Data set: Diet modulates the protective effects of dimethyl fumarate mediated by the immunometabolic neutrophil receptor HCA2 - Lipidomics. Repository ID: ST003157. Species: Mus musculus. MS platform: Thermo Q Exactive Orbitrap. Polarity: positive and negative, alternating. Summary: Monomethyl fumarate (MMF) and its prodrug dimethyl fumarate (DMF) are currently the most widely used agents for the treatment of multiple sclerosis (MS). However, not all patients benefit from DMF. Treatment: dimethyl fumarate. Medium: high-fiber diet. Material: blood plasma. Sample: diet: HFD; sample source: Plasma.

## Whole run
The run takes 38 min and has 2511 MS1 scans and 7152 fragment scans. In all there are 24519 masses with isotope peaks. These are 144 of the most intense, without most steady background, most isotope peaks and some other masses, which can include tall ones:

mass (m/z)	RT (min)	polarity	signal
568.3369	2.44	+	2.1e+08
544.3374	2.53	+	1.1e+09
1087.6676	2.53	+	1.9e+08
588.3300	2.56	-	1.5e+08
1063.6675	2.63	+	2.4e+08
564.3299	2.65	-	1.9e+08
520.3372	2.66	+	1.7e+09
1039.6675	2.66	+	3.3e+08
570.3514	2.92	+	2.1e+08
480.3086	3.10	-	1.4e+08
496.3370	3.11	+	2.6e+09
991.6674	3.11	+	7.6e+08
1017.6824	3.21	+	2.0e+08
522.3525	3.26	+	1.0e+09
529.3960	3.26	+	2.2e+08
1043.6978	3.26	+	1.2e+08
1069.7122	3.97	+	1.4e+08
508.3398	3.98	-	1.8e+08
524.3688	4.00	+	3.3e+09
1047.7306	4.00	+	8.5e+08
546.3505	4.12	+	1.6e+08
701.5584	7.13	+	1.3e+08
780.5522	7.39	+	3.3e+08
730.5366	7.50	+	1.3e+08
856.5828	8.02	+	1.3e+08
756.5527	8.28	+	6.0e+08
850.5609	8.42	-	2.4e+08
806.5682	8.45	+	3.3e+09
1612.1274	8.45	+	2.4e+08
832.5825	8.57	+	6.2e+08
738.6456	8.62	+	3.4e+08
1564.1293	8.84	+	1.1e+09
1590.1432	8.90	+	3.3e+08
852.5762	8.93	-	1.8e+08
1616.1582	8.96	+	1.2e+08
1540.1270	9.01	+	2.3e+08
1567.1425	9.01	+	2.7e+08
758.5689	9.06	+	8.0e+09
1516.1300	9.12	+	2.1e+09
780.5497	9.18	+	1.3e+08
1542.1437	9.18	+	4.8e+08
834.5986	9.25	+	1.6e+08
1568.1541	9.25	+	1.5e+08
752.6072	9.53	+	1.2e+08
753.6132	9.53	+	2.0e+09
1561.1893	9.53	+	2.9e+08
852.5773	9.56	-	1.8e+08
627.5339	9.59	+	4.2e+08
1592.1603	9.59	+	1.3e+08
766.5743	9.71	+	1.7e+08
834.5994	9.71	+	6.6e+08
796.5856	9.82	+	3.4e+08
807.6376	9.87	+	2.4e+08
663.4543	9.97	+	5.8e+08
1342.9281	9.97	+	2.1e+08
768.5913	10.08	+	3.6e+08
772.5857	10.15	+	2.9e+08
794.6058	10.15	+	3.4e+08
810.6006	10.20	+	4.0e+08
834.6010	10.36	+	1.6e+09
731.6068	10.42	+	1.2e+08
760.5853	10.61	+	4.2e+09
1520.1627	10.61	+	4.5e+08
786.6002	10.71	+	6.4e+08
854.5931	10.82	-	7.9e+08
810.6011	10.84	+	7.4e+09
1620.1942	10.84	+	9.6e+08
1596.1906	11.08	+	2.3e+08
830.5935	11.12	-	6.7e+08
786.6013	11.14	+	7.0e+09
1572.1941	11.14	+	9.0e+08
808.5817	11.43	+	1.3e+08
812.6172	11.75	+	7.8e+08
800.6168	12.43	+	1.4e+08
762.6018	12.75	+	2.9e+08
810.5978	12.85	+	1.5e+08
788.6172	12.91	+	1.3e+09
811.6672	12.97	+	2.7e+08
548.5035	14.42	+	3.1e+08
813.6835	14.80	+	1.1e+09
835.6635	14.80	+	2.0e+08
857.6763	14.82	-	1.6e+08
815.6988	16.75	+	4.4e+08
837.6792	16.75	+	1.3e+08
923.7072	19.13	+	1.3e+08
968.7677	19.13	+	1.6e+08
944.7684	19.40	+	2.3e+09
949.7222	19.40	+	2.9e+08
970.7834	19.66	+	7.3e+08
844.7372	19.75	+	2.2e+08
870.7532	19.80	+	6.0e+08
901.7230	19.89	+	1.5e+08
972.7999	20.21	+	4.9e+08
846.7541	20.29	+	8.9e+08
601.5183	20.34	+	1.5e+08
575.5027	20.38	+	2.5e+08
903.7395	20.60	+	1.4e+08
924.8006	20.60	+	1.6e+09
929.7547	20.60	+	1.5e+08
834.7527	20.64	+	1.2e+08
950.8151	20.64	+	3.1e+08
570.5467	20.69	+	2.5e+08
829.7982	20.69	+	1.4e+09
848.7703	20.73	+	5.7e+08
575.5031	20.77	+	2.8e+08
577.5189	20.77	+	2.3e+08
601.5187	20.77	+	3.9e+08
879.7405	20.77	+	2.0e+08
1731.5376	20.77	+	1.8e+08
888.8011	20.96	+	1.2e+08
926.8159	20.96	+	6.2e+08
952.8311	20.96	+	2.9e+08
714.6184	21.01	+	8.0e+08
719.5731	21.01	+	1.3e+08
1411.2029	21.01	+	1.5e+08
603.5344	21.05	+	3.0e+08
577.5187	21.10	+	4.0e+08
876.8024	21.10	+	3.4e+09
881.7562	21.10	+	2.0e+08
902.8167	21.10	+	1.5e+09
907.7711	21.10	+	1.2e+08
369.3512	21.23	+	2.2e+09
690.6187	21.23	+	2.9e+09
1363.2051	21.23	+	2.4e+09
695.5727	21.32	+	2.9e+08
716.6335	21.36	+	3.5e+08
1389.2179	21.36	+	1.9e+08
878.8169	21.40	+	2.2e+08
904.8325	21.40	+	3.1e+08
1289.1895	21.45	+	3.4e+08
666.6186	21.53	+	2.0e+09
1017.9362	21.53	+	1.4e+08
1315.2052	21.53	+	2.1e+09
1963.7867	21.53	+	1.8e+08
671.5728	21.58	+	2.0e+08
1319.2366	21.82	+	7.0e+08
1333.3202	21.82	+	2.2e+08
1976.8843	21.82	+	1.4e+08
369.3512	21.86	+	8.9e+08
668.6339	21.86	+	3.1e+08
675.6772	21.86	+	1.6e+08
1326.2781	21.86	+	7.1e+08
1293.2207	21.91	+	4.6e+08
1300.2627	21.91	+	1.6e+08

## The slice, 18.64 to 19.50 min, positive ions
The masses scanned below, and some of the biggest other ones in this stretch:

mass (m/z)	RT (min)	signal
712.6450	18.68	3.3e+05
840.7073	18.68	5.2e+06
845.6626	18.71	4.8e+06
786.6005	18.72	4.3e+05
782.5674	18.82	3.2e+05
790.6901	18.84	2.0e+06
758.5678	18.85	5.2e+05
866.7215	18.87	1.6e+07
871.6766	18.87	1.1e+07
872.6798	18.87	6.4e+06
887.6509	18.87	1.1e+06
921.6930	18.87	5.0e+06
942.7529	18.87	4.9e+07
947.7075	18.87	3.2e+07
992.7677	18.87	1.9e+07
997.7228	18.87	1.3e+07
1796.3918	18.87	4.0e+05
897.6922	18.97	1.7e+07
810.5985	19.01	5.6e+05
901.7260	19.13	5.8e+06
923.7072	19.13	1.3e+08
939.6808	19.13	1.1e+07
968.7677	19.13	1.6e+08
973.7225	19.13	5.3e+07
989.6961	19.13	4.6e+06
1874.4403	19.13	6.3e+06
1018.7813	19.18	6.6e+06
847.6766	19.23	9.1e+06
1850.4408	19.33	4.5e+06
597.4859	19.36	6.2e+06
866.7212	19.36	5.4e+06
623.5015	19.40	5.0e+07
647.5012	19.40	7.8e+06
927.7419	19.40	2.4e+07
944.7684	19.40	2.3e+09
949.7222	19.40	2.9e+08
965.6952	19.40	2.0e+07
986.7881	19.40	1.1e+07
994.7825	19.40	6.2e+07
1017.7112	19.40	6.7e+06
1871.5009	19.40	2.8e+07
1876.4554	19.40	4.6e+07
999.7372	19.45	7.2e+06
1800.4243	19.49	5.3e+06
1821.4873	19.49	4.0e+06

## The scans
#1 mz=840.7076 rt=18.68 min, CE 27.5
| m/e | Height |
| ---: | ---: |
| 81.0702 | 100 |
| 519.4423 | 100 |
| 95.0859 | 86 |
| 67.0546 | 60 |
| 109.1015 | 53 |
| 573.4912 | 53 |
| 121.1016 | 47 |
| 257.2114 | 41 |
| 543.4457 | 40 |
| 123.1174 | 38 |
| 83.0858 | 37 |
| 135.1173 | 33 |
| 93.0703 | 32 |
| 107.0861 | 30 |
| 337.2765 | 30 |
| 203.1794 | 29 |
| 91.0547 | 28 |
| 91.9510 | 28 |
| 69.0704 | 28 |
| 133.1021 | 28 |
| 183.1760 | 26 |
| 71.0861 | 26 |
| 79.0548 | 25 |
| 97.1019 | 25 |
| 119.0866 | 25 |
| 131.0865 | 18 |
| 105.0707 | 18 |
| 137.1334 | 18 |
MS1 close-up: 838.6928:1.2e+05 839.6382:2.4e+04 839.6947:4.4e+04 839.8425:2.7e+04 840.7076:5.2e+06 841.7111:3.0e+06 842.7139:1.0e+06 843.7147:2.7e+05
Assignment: Level 3: TG 50:6 | C53H90O6 | [M+NH4]+. Only the total of carbons and double bonds is known.
Peaks: 67.0546 C5H7+; 69.0704 C5H9+; 71.0861 C5H11+; 79.0548 C6H7+; 81.0702 C6H9+; 83.0858 C6H11+; 91.0547 C7H7+; 93.0703 C7H9+; 95.0859 C7H11+; 97.1019 C7H13+; 105.0707 C8H9+; 107.0861 C8H11+; 109.1015 C8H13+; 119.0866 C9H11+; 121.1016 C9H13+; 123.1174 C9H15+; 131.0865 C10H11+; 133.1021 C10H13+; 135.1173 C10H15+; 137.1334 C10H17+; 183.1760 C12H23O+; 203.1794 C15H23+; 257.2114 C15H29O3+; 337.2765 C21H37O3+; 519.4423 C33H59O4+; 543.4457 C35H59O4+; 573.4912 C37H65O4+

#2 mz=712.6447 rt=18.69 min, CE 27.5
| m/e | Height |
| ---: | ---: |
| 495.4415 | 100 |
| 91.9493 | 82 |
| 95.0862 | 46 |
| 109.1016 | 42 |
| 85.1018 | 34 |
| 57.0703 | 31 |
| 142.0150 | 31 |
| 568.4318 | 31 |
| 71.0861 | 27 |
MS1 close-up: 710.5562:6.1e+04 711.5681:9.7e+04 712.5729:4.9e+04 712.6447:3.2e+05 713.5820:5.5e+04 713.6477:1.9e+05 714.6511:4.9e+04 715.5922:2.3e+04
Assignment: Composition C43H86NO6+; not identified further. Confidence 0.99. Class: Glycerolipids.
Peaks: 57.0703 C4H9+; 71.0861 C5H11+; 85.1018 C6H13+; 95.0862 C7H11+; 109.1016 C8H13+; 495.4415 C31H59O4+

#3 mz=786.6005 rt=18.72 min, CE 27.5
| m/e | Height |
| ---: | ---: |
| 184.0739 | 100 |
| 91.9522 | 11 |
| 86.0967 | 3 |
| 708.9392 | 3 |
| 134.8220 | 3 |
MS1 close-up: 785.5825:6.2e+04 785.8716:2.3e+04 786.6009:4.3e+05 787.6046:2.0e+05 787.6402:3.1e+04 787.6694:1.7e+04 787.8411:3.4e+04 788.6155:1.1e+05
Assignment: Level 3: PC 36:2 | C44H84NO8P | [M+H]+.
Peaks: 184.0739 C5H15NO4P+

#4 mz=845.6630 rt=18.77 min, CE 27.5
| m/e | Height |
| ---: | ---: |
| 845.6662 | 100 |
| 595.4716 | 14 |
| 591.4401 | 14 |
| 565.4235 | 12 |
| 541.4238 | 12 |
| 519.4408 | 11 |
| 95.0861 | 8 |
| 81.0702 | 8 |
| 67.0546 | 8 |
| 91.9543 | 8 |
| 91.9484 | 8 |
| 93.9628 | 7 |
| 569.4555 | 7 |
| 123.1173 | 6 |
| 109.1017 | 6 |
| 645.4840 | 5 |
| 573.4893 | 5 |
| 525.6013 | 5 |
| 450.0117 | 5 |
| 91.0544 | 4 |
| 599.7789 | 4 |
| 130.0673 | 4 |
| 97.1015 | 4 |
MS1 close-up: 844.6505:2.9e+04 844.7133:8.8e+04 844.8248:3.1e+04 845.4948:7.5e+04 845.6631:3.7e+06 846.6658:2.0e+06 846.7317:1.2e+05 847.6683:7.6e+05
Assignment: Elutes with scan 1, and the two masses fit one molecule, C53H90O6, as [M+NH4]+ there and [M+Na]+ here. So this ion is probably C53H90NaO6+.
Peaks: 67.0546 C5H7+; 81.0702 C6H9+; 91.0544 C7H7+; 95.0861 C7H11+; 97.1015 C7H13+; 109.1017 C8H13+; 123.1173 C9H15+; 645.4840 C41H66NaO4+; 845.6662 C53H90NaO6+ (precursor)

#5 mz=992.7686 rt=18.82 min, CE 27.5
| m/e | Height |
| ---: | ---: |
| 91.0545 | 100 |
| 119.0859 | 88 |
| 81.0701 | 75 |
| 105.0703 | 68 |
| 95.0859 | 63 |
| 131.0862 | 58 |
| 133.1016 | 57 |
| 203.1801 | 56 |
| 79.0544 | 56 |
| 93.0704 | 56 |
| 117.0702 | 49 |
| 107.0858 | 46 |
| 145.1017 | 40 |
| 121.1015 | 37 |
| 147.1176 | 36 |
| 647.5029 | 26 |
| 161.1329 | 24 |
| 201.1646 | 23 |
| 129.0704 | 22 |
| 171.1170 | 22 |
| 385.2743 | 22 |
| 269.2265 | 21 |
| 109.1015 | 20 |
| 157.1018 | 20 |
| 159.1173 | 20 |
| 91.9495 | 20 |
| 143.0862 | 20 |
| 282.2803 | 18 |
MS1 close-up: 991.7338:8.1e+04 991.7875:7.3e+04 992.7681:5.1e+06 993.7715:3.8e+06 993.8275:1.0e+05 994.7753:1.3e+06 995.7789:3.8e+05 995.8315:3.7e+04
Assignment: triacylglycerol; TG 62:14; C65H98O6; [M+NH4]+. Only the total of carbons and double bonds is known.
Peaks: 79.0544 C6H7+; 81.0701 C6H9+; 91.0545 C7H7+; 93.0704 C7H9+; 95.0859 C7H11+; 105.0703 C8H9+; 107.0858 C8H11+; 109.1015 C8H13+; 117.0702 C9H9+; 119.0859 C9H11+; 121.1015 C9H13+; 129.0704 C10H9+; 131.0862 C10H11+; 133.1016 C10H13+; 143.0862 C11H11+; 145.1017 C11H13+; 147.1176 C11H15+; 157.1018 C12H13+; 159.1173 C12H15+; 161.1329 C12H17+; 171.1170 C13H15+; 201.1646 C15H21+; 203.1801 C15H23+; 269.2265 C20H29+; 282.2803 C18H36NO+; 385.2743 C25H37O3+; 647.5029 C43H67O4+

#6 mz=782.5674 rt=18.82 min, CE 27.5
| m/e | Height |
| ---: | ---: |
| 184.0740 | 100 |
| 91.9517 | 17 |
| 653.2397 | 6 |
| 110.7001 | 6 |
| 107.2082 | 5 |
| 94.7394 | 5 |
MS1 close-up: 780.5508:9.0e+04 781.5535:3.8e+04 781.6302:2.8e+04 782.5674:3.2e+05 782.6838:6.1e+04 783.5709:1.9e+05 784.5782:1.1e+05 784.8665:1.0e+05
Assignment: Likely formula C44H80NO8P ([M+H]+, ion C44H81NO8P+). Confidence 0.84. Class: Glycerophospholipids.
Peaks: 184.0740 C5H15NO4P+

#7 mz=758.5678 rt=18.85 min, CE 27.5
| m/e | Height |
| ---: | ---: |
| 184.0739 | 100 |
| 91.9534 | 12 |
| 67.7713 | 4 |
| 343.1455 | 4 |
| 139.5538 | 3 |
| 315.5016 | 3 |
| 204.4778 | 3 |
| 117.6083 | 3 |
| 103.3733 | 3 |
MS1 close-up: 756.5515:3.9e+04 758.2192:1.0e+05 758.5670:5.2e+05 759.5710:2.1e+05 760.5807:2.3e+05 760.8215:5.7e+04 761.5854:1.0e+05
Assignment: Likely formula C42H80NO8P ([M+H]+, ion C42H81NO8P+). Confidence 0.97. Class: Glycerophospholipids.
Peaks: 184.0739 C5H15NO4P+

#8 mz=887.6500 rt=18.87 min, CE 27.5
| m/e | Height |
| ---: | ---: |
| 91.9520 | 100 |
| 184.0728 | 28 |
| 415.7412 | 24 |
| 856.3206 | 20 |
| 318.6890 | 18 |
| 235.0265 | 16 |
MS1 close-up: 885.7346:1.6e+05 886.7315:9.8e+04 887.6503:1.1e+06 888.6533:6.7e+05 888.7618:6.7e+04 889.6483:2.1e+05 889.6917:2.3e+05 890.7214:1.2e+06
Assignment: Composition C55H92KO6+; not identified further. This ion alone may not settle the call. Much of the strong signal is not assigned to this ion.

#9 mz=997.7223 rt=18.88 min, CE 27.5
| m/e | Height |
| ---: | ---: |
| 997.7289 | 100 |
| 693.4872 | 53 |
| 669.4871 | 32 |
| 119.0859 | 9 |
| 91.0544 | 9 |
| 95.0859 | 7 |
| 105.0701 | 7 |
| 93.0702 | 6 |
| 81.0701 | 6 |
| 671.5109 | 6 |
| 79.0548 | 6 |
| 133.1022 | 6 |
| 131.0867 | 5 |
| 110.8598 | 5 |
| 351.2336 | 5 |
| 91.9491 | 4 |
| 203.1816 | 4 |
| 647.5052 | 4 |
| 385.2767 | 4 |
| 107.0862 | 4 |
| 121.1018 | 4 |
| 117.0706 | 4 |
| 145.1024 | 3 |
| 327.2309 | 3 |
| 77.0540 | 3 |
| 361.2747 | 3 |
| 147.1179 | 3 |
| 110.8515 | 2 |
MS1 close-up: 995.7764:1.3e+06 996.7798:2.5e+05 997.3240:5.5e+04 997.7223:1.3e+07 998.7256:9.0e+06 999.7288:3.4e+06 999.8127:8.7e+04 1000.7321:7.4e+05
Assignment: Elutes with scan 5, and the two masses fit one molecule, C65H98O6, as [M+NH4]+ there and [M+Na]+ here. That would make the ion C65H98NaO6+.
Peaks: 79.0548 C6H7+; 81.0701 C6H9+; 91.0544 C7H7+; 93.0702 C7H9+; 95.0859 C7H11+; 105.0701 C8H9+; 107.0862 C8H11+; 117.0706 C9H9+; 119.0859 C9H11+; 121.1018 C9H13+; 131.0867 C10H11+; 133.1022 C10H13+; 145.1024 C11H13+; 147.1179 C11H15+; 203.1816 C15H23+; 385.2767 C25H37O3+; 671.5109 C45H67O4+; 997.7289 C65H98NaO6+ (precursor)

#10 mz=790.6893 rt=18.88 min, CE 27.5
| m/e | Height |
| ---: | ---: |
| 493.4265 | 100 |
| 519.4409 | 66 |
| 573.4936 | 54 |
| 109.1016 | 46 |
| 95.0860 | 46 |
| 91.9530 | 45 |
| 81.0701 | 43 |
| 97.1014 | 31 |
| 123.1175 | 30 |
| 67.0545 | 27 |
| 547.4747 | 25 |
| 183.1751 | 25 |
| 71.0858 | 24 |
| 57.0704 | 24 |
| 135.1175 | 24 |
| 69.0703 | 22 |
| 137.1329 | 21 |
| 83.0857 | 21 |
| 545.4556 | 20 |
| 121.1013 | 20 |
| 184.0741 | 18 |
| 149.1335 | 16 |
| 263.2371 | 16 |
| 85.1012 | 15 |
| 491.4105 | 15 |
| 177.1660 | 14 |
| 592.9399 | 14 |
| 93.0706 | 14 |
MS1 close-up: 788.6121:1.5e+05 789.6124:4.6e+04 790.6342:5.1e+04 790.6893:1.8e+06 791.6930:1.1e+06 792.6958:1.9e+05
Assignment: triacylglycerol; TG 46:3; C49H88O6; [M+NH4]+.
Peaks: 57.0704 C4H9+; 67.0545 C5H7+; 69.0703 C5H9+; 71.0858 C5H11+; 81.0701 C6H9+; 83.0857 C6H11+; 85.1012 C6H13+; 93.0706 C7H9+; 95.0860 C7H11+; 97.1014 C7H13+; 109.1016 C8H13+; 121.1013 C9H13+; 123.1175 C9H15+; 135.1175 C10H15+; 137.1329 C10H17+; 149.1335 C11H17+; 183.1751 C12H23O+; 263.2371 C18H31O+; 491.4105 C31H55O4+; 493.4265 C31H57O4+; 519.4409 C33H59O4+; 545.4556 C35H61O4+; 547.4747 C35H63O4+; 573.4936 C37H65O4+

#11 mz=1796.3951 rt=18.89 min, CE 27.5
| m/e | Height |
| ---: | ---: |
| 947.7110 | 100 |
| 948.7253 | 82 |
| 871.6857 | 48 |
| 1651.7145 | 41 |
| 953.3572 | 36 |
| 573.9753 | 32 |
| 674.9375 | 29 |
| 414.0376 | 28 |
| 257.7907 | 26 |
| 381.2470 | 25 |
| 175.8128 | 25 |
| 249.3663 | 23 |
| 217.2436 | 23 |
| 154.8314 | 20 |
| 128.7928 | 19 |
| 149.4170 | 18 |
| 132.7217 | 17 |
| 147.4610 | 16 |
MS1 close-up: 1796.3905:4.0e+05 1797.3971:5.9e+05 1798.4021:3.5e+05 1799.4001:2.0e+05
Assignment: Ion formula probably C116H188NaO12+. This ion alone may not settle the call. Much of the strong signal is not assigned to this ion.

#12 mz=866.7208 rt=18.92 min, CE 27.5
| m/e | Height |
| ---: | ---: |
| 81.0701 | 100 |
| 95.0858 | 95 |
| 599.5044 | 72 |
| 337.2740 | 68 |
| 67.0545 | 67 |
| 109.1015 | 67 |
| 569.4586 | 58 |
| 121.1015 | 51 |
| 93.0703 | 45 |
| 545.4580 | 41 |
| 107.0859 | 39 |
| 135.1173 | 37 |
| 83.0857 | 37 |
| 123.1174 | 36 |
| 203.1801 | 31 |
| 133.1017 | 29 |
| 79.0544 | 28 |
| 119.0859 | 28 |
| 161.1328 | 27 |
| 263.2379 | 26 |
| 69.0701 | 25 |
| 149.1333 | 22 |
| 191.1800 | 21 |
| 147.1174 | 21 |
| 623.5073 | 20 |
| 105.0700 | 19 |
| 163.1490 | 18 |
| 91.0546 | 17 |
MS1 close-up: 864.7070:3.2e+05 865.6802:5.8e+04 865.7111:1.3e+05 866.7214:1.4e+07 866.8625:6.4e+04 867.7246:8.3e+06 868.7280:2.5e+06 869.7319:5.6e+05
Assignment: Elutes with scan 8, and the two masses fit one molecule, C55H92O6, as [M+K]+ there and [M+NH4]+ here. triacylglycerol; TG 52:7; C55H92O6; [M+NH4]+.
Peaks: 67.0545 C5H7+; 69.0701 C5H9+; 79.0544 C6H7+; 81.0701 C6H9+; 83.0857 C6H11+; 91.0546 C7H7+; 93.0703 C7H9+; 95.0858 C7H11+; 105.0700 C8H9+; 107.0859 C8H11+; 109.1015 C8H13+; 119.0859 C9H11+; 121.1015 C9H13+; 123.1174 C9H15+; 133.1017 C10H13+; 135.1173 C10H15+; 147.1174 C11H15+; 149.1333 C11H17+; 161.1328 C12H17+; 163.1490 C12H19+; 191.1800 C14H23+; 203.1801 C15H23+; 263.2379 C18H31O+; 337.2740 C21H37O3+; 545.4580 C35H61O4+; 569.4586 C37H61O4+; 599.5044 C39H67O4+; 623.5073 C41H67O4+

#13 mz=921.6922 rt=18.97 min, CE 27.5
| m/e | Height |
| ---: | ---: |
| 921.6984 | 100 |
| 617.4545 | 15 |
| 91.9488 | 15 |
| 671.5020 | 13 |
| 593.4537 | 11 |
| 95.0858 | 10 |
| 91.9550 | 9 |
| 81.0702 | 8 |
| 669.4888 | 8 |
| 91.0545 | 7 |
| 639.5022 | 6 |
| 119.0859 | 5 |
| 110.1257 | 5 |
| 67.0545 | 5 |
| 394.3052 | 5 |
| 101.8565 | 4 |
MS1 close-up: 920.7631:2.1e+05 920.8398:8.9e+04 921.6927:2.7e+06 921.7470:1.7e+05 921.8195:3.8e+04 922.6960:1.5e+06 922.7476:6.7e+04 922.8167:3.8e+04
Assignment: Ion formula probably C59H94NaO6+.
Peaks: 67.0545 C5H7+; 81.0702 C6H9+; 91.0545 C7H7+; 95.0858 C7H11+; 119.0859 C9H11+; 921.6984 C59H94NaO6+ (precursor)

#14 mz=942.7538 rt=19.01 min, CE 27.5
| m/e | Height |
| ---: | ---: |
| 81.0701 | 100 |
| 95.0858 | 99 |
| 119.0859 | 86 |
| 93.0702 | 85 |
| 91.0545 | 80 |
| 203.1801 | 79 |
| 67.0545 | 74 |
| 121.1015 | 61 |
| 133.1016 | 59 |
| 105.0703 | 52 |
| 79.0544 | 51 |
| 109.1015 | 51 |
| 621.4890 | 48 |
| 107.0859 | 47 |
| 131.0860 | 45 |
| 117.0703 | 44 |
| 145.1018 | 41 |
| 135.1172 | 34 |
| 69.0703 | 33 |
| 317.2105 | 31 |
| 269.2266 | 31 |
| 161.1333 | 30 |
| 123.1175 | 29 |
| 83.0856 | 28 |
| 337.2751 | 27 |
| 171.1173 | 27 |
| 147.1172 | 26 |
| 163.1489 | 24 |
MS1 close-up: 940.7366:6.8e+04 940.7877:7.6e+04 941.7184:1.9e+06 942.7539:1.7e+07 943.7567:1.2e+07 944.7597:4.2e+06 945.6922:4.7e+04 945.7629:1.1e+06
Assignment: Likely formula C61H96O6 ([M+NH4]+, ion C61H100NO6+). Confidence 0.98. Class: Glycerolipids.
Peaks: 67.0545 C5H7+; 69.0703 C5H9+; 79.0544 C6H7+; 81.0701 C6H9+; 83.0856 C6H11+; 91.0545 C7H7+; 93.0702 C7H9+; 95.0858 C7H11+; 105.0703 C8H9+; 107.0859 C8H11+; 109.1015 C8H13+; 117.0703 C9H9+; 119.0859 C9H11+; 121.1015 C9H13+; 123.1175 C9H15+; 131.0860 C10H11+; 133.1016 C10H13+; 135.1172 C10H15+; 145.1018 C11H13+; 147.1172 C11H15+; 161.1333 C12H17+; 163.1489 C12H19+; 171.1173 C13H15+; 203.1801 C15H23+; 269.2266 C20H29+; 317.2105 C20H29O3+; 337.2751 C21H37O3+; 621.4890 C41H65O4+

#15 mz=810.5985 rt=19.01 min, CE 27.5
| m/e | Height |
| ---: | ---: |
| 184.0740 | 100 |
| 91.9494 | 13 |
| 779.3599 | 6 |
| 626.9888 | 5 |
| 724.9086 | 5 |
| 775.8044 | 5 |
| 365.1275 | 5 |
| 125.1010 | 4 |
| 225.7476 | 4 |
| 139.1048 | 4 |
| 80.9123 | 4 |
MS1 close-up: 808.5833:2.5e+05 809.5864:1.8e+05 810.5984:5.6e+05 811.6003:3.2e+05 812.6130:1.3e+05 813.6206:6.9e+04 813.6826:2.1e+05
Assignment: Fragments are those of a phosphatidylcholine. Mass fits PC 38:4, C46H84NO8P, as [M+H]+. Only the total of carbons and double bonds is known.
Peaks: 184.0740 C5H15NO4P+

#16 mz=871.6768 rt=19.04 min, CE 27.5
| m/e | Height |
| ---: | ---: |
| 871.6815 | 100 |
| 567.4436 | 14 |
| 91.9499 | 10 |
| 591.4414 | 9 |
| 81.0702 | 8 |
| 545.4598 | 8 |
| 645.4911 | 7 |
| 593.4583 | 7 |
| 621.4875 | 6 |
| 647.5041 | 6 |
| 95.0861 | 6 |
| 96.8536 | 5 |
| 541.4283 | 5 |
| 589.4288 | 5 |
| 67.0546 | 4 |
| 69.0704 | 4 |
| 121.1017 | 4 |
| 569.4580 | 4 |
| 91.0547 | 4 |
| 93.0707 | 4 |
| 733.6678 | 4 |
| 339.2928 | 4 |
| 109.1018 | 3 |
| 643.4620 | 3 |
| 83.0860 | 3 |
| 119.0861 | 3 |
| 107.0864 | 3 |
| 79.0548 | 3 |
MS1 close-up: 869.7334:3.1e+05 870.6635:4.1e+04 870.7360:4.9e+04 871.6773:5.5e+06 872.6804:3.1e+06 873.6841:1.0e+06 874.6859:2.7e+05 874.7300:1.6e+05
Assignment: Elutes with scan 12, and together they fit one molecule, C55H92O6, as [M+NH4]+ there and [M+Na]+ here. That would make the ion C55H92NaO6+.
Peaks: 67.0546 C5H7+; 69.0704 C5H9+; 79.0548 C6H7+; 81.0702 C6H9+; 83.0860 C6H11+; 91.0547 C7H7+; 93.0707 C7H9+; 95.0861 C7H11+; 107.0864 C8H11+; 109.1018 C8H13+; 119.0861 C9H11+; 121.1017 C9H13+; 339.2928 C21H39O3+; 871.6815 C55H92NaO6+ (precursor)

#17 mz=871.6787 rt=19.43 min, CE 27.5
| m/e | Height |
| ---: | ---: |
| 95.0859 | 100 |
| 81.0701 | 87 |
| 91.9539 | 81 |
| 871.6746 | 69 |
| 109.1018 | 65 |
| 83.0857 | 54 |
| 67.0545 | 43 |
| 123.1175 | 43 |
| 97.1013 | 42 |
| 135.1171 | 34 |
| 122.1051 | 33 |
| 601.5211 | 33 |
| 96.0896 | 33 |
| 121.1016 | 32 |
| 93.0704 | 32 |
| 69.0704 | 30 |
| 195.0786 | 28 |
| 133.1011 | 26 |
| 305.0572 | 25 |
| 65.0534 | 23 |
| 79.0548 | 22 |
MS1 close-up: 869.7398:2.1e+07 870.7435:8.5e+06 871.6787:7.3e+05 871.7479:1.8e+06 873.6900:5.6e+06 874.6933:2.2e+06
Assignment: This mass peaks at the same time as that of scan 12, and together they fit one molecule, C55H92O6, as [M+NH4]+ there and [M+Na]+ here. So this ion is probably C55H92NaO6+.
Peaks: 67.0545 C5H7+; 69.0704 C5H9+; 79.0548 C6H7+; 81.0701 C6H9+; 83.0857 C6H11+; 93.0704 C7H9+; 95.0859 C7H11+; 97.1013 C7H13+; 109.1018 C8H13+; 121.1016 C9H13+; 123.1175 C9H15+; 133.1011 C10H13+; 135.1171 C10H15+; 195.0786 C12H12NaO+; 871.6746 C55H92NaO6+ (precursor)

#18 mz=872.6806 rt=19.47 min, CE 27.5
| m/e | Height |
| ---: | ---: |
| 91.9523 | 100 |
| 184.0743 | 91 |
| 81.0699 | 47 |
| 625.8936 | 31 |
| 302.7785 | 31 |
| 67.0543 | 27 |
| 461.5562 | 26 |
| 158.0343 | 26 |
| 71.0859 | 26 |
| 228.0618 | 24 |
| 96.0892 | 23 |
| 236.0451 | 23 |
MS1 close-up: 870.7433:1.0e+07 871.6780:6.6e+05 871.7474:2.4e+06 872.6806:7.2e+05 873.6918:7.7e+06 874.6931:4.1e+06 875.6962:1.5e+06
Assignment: Small ions: 81.0699 C6H9+, 71.0859 C5H11+, 67.0543 C5H7+. Formula: undetermined. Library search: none.

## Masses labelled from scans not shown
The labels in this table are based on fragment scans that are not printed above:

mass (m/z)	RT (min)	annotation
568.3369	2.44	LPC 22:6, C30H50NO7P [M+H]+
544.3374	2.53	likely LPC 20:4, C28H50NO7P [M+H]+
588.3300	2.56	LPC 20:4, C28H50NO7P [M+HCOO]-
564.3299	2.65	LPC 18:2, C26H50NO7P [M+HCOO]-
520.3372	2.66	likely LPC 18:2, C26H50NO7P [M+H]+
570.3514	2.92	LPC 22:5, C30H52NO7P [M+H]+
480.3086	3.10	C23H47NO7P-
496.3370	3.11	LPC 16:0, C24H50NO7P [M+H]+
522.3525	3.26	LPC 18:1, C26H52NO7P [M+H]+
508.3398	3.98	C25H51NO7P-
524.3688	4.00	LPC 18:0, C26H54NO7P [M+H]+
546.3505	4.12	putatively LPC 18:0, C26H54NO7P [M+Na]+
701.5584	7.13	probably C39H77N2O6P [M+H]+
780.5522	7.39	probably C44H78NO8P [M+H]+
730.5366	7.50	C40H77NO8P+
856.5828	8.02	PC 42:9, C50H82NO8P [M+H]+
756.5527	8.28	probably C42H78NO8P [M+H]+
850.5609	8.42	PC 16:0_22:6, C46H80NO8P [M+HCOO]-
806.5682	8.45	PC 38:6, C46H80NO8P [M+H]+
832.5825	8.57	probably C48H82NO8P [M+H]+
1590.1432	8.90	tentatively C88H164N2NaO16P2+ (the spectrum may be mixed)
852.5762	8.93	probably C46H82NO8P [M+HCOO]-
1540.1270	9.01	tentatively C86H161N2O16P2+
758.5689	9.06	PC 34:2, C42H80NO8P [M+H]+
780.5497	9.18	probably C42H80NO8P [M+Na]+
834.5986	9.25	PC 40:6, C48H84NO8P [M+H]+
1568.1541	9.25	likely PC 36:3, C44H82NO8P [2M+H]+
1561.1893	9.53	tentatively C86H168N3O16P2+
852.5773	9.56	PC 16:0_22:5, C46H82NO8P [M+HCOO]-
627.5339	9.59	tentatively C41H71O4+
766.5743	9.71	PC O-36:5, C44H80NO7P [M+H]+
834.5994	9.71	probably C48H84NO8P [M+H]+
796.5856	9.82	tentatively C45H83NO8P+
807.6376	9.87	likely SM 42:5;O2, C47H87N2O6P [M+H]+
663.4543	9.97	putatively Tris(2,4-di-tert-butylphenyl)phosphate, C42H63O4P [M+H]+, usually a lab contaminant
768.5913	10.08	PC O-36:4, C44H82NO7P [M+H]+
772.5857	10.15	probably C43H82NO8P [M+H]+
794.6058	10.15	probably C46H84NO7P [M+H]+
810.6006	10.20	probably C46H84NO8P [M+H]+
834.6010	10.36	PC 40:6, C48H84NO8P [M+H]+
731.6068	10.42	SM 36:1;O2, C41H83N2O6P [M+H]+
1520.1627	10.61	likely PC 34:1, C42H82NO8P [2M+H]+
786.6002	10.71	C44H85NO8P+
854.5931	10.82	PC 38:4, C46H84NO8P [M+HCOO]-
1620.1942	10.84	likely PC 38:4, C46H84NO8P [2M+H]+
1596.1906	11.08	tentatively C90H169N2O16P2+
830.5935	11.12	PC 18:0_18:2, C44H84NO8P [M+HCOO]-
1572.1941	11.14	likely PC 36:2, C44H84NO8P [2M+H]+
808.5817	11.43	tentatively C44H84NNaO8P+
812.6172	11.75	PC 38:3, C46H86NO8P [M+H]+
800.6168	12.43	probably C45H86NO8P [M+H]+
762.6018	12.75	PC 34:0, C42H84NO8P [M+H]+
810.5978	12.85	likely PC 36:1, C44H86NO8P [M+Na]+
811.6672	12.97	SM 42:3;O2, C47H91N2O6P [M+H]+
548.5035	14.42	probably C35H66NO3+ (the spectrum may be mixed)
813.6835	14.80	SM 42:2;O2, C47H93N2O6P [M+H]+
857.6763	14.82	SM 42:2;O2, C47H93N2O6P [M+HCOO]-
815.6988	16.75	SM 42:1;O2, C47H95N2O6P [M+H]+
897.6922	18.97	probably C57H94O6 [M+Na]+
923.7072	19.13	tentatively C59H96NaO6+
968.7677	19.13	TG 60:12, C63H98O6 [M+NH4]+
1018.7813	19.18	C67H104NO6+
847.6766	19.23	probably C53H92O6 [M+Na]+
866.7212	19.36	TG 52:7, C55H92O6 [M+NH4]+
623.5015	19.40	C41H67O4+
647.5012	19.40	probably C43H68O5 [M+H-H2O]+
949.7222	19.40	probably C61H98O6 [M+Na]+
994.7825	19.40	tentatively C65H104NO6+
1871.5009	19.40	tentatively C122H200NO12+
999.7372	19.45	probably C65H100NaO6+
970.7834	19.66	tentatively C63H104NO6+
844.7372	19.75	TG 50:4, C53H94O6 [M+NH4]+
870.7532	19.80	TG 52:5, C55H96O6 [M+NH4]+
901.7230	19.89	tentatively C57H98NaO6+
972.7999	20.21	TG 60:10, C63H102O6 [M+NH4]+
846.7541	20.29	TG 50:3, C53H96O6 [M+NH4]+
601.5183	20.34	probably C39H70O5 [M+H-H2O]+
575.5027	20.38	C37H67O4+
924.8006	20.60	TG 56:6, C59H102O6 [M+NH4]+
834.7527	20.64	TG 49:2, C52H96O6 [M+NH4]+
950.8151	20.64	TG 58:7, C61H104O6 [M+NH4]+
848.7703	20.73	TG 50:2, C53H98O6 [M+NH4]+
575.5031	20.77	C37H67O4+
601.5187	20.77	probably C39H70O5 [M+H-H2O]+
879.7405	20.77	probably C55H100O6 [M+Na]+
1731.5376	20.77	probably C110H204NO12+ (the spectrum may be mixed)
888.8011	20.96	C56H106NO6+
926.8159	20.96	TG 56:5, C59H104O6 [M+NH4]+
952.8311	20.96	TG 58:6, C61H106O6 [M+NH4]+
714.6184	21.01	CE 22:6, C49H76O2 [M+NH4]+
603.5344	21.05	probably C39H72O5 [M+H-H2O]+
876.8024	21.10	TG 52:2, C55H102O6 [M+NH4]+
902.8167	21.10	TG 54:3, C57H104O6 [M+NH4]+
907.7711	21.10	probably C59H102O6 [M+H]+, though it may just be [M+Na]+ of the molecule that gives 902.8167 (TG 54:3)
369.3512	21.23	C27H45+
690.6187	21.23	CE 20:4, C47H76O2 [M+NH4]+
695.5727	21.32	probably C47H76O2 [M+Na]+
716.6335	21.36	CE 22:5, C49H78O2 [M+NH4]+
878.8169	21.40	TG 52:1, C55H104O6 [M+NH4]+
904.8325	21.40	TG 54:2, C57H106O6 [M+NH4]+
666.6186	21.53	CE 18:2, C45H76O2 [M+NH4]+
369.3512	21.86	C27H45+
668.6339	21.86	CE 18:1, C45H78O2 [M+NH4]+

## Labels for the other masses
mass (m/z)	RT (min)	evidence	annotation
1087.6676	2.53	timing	probably [2M+H]+ of the molecule that gives 544.3374 (likely LPC 20:4)
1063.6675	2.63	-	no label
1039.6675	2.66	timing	probably [2M+H]+ of the molecule that gives 520.3372 (likely LPC 18:2)
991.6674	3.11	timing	probably [2M+H]+ of the molecule that gives 496.3370 (LPC 16:0)
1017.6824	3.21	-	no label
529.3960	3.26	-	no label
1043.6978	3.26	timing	probably [2M+H]+ of the molecule that gives 522.3525 (LPC 18:1)
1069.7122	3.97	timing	probably [2M+Na]+ of the molecule that gives 524.3688 (LPC 18:0)
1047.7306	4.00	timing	probably [2M+H]+ of the molecule that gives 524.3688 (LPC 18:0)
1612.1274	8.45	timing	probably [2M+H]+ of the molecule that gives 806.5682 (PC 38:6)
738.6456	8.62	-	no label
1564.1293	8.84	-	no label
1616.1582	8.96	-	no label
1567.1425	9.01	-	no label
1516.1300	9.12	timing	probably [2M+H]+ of the molecule that gives 758.5689 (PC 34:2)
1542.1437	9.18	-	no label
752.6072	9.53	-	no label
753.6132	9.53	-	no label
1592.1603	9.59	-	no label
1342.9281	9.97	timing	probably [2M+NH4]+ of the molecule that gives 663.4543 (putatively Tris(2,4-di-tert-butylphenyl)phosphate), usually a lab contaminant
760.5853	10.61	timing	probably [M+H]+ of the molecule that gives 1520.1627 (likely PC 34:1)
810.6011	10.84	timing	probably [M+H]+ of the molecule that gives 1620.1942 (likely PC 38:4)
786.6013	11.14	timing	probably [M+H]+ of the molecule that gives 1572.1941 (likely PC 36:2)
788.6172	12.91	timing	probably [M+H]+ of the molecule that gives 810.5978 (likely PC 36:1)
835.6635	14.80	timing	probably [M+Na]+ of the molecule that gives 813.6835 (SM 42:2;O2)
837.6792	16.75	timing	probably [M+Na]+ of the molecule that gives 815.6988 (SM 42:1;O2)
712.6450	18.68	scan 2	C43H86NO6+
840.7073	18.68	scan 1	TG 50:6, C53H90O6 [M+NH4]+
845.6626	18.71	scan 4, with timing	probably [M+Na]+ of the molecule that gives 840.7073 (TG 50:6)
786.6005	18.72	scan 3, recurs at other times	PC 36:2, C44H84NO8P [M+H]+ (perhaps background, or a peak's tail)
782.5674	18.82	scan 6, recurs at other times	probably C44H80NO8P [M+H]+ (perhaps background, or a peak's tail)
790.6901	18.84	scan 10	TG 46:3, C49H88O6 [M+NH4]+
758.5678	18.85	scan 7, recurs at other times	probably C42H80NO8P [M+H]+ (perhaps background, or a peak's tail)
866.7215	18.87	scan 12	TG 52:7, C55H92O6 [M+NH4]+
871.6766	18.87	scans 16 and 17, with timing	probably [M+Na]+ of the molecule that gives 866.7215 (TG 52:7)
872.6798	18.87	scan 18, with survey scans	probably an isotope peak of 871.6766
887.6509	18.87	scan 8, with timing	probably [M+K]+ of the molecule that gives 866.7215 (TG 52:7)
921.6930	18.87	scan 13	tentatively C59H94NaO6+
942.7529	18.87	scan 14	probably C61H96O6 [M+NH4]+
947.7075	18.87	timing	probably [M+Na]+ of the molecule that gives 942.7529 (C61H96O6)
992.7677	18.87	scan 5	TG 62:14, C65H98O6 [M+NH4]+
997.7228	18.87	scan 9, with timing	probably [M+Na]+ of the molecule that gives 992.7677 (TG 62:14)
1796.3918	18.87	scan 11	tentatively C116H188NaO12+ (the spectrum may be mixed)
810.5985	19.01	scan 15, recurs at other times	PC 38:4, C46H84NO8P [M+H]+ (perhaps background, or a peak's tail)
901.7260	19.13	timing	probably [M+H]+ of the molecule that gives 923.7072 (tentatively C59H96O6)
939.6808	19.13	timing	probably [M+K]+ of the molecule that gives 923.7072 (tentatively C59H96O6)
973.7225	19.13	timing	probably [M+Na]+ of the molecule that gives 968.7677 (TG 60:12)
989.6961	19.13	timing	probably [M+K]+ of the molecule that gives 968.7677 (TG 60:12)
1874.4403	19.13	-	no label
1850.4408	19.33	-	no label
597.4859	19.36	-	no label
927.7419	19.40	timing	probably [M+H]+ of the molecule that gives 949.7222 (C61H98O6)
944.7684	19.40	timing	probably [M+NH4]+ of the molecule that gives 949.7222 (C61H98O6)
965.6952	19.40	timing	probably [M+K]+ of the molecule that gives 949.7222 (C61H98O6)
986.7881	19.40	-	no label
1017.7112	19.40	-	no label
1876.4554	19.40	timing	probably [2M+Na]+ of the molecule that gives 949.7222 (C61H98O6)
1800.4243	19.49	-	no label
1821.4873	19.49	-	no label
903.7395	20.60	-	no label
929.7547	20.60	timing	probably [M+Na]+ of the molecule that gives 924.8006 (TG 56:6)
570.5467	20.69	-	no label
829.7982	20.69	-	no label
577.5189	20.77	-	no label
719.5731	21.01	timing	probably [M+Na]+ of the molecule that gives 714.6184 (CE 22:6)
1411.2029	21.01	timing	probably [2M+NH4]+ of the molecule that gives 714.6184 (CE 22:6)
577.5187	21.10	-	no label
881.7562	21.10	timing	probably [M+Na]+ of the molecule that gives 876.8024 (TG 52:2)
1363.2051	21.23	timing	probably [2M+NH4]+ of the molecule that gives 690.6187 (CE 20:4)
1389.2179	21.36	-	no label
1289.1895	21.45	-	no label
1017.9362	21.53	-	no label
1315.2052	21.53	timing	probably [2M+NH4]+ of the molecule that gives 666.6186 (CE 18:2)
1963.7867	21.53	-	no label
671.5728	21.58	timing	probably [M+Na]+ of the molecule that gives 666.6186 (CE 18:2)
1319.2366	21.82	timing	probably [2M+NH4]+ of the molecule that gives 668.6339 (CE 18:1)
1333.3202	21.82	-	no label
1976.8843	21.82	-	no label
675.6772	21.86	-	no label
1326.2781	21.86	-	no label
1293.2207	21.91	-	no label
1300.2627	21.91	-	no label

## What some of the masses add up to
- At 2.53 min, 2 masses probably come from one molecule, likely LPC 20:4 (C28H50NO7P): 544.3374 [M+H]+ and 1087.6676 [2M+H]+.
- At 2.66 min, 2 masses probably come from one molecule, likely LPC 18:2 (C26H50NO7P): 520.3372 [M+H]+ and 1039.6675 [2M+H]+.
- At 3.11 min, 2 masses probably come from one molecule, LPC 16:0 (C24H50NO7P): 496.3370 [M+H]+ and 991.6674 [2M+H]+.
- At 3.26 min, 2 masses probably come from one molecule, LPC 18:1 (C26H52NO7P): 522.3525 [M+H]+ and 1043.6978 [2M+H]+.
- At 4.00 min, 3 masses probably come from one molecule, LPC 18:0 (C26H54NO7P): 524.3688 [M+H]+, 1047.7306 [2M+H]+ and 1069.7122 [2M+Na]+.
- At 8.45 min, 2 masses probably come from one molecule, PC 38:6 (C46H80NO8P): 806.5682 [M+H]+ and 1612.1274 [2M+H]+.
- At 9.06 min, 2 masses probably come from one molecule, PC 34:2 (C42H80NO8P): 758.5689 [M+H]+ and 1516.1300 [2M+H]+.
- At 9.97 min, 2 masses probably come from one molecule, putatively Tris(2,4-di-tert-butylphenyl)phosphate (C42H63O4P), usually a lab contaminant: 663.4543 [M+H]+ and 1342.9281 [2M+NH4]+.
- At 10.61 min, 2 masses probably come from one molecule, likely PC 34:1 (C42H82NO8P): 1520.1627 [2M+H]+ and 760.5853 [M+H]+.
- At 10.84 min, 2 masses probably come from one molecule, likely PC 38:4 (C46H84NO8P): 1620.1942 [2M+H]+ and 810.6011 [M+H]+.
- At 11.14 min, 2 masses probably come from one molecule, likely PC 36:2 (C44H84NO8P): 1572.1941 [2M+H]+ and 786.6013 [M+H]+.
- At 12.85 min, 2 masses probably come from one molecule, likely PC 36:1 (C44H86NO8P): 810.5978 [M+Na]+ and 788.6172 [M+H]+.
- At 14.80 min, 2 masses probably come from one molecule, SM 42:2;O2 (C47H93N2O6P): 813.6835 [M+H]+ and 835.6635 [M+Na]+.
- At 16.75 min, 2 masses probably come from one molecule, SM 42:1;O2 (C47H95N2O6P): 815.6988 [M+H]+ and 837.6792 [M+Na]+.
- At 18.68 min, 2 masses probably come from one molecule, TG 50:6 (C53H90O6): 840.7073 [M+NH4]+ and 845.6626 [M+Na]+.
- At 18.87 min, 2 masses probably come from one molecule, TG 62:14 (C65H98O6): 992.7677 [M+NH4]+ and 997.7228 [M+Na]+.
- At 18.87 min, 3 masses probably come from one molecule, TG 52:7 (C55H92O6): 866.7215 [M+NH4]+, 871.6766 [M+Na]+ and 887.6509 [M+K]+.
- At 18.87 min, 2 masses probably come from one molecule, C61H96O6: 942.7529 [M+NH4]+ and 947.7075 [M+Na]+.
- At 19.13 min, 3 masses probably come from one molecule, TG 60:12 (C63H98O6): 968.7677 [M+NH4]+, 973.7225 [M+Na]+ and 989.6961 [M+K]+.
- At 19.13 min, 3 masses probably come from one molecule, C59H96O6: 923.7072 [M+Na]+, 901.7260 [M+H]+ and 939.6808 [M+K]+.
- At 19.40 min, 5 masses probably come from one molecule, C61H98O6: 949.7222 [M+Na]+, 927.7419 [M+H]+, 944.7684 [M+NH4]+, 965.6952 [M+K]+ and 1876.4554 [2M+Na]+.
- At 20.60 min, 2 masses probably come from one molecule, TG 56:6 (C59H102O6): 924.8006 [M+NH4]+ and 929.7547 [M+Na]+.
- At 21.01 min, 3 masses probably come from one molecule, CE 22:6 (C49H76O2): 714.6184 [M+NH4]+, 719.5731 [M+Na]+ and 1411.2029 [2M+NH4]+.
- At 21.10 min, 2 masses probably come from one molecule, TG 52:2 (C55H102O6): 876.8024 [M+NH4]+ and 881.7562 [M+Na]+.
- At 21.23 min, 2 masses probably come from one molecule, CE 20:4 (C47H76O2): 690.6187 [M+NH4]+ and 1363.2051 [2M+NH4]+.
- At 21.53 min, 3 masses probably come from one molecule, CE 18:2 (C45H76O2): 666.6186 [M+NH4]+, 671.5728 [M+Na]+ and 1315.2052 [2M+NH4]+.
- At 21.86 min, 2 masses probably come from one molecule, CE 18:1 (C45H78O2): 668.6339 [M+NH4]+ and 1319.2366 [2M+NH4]+.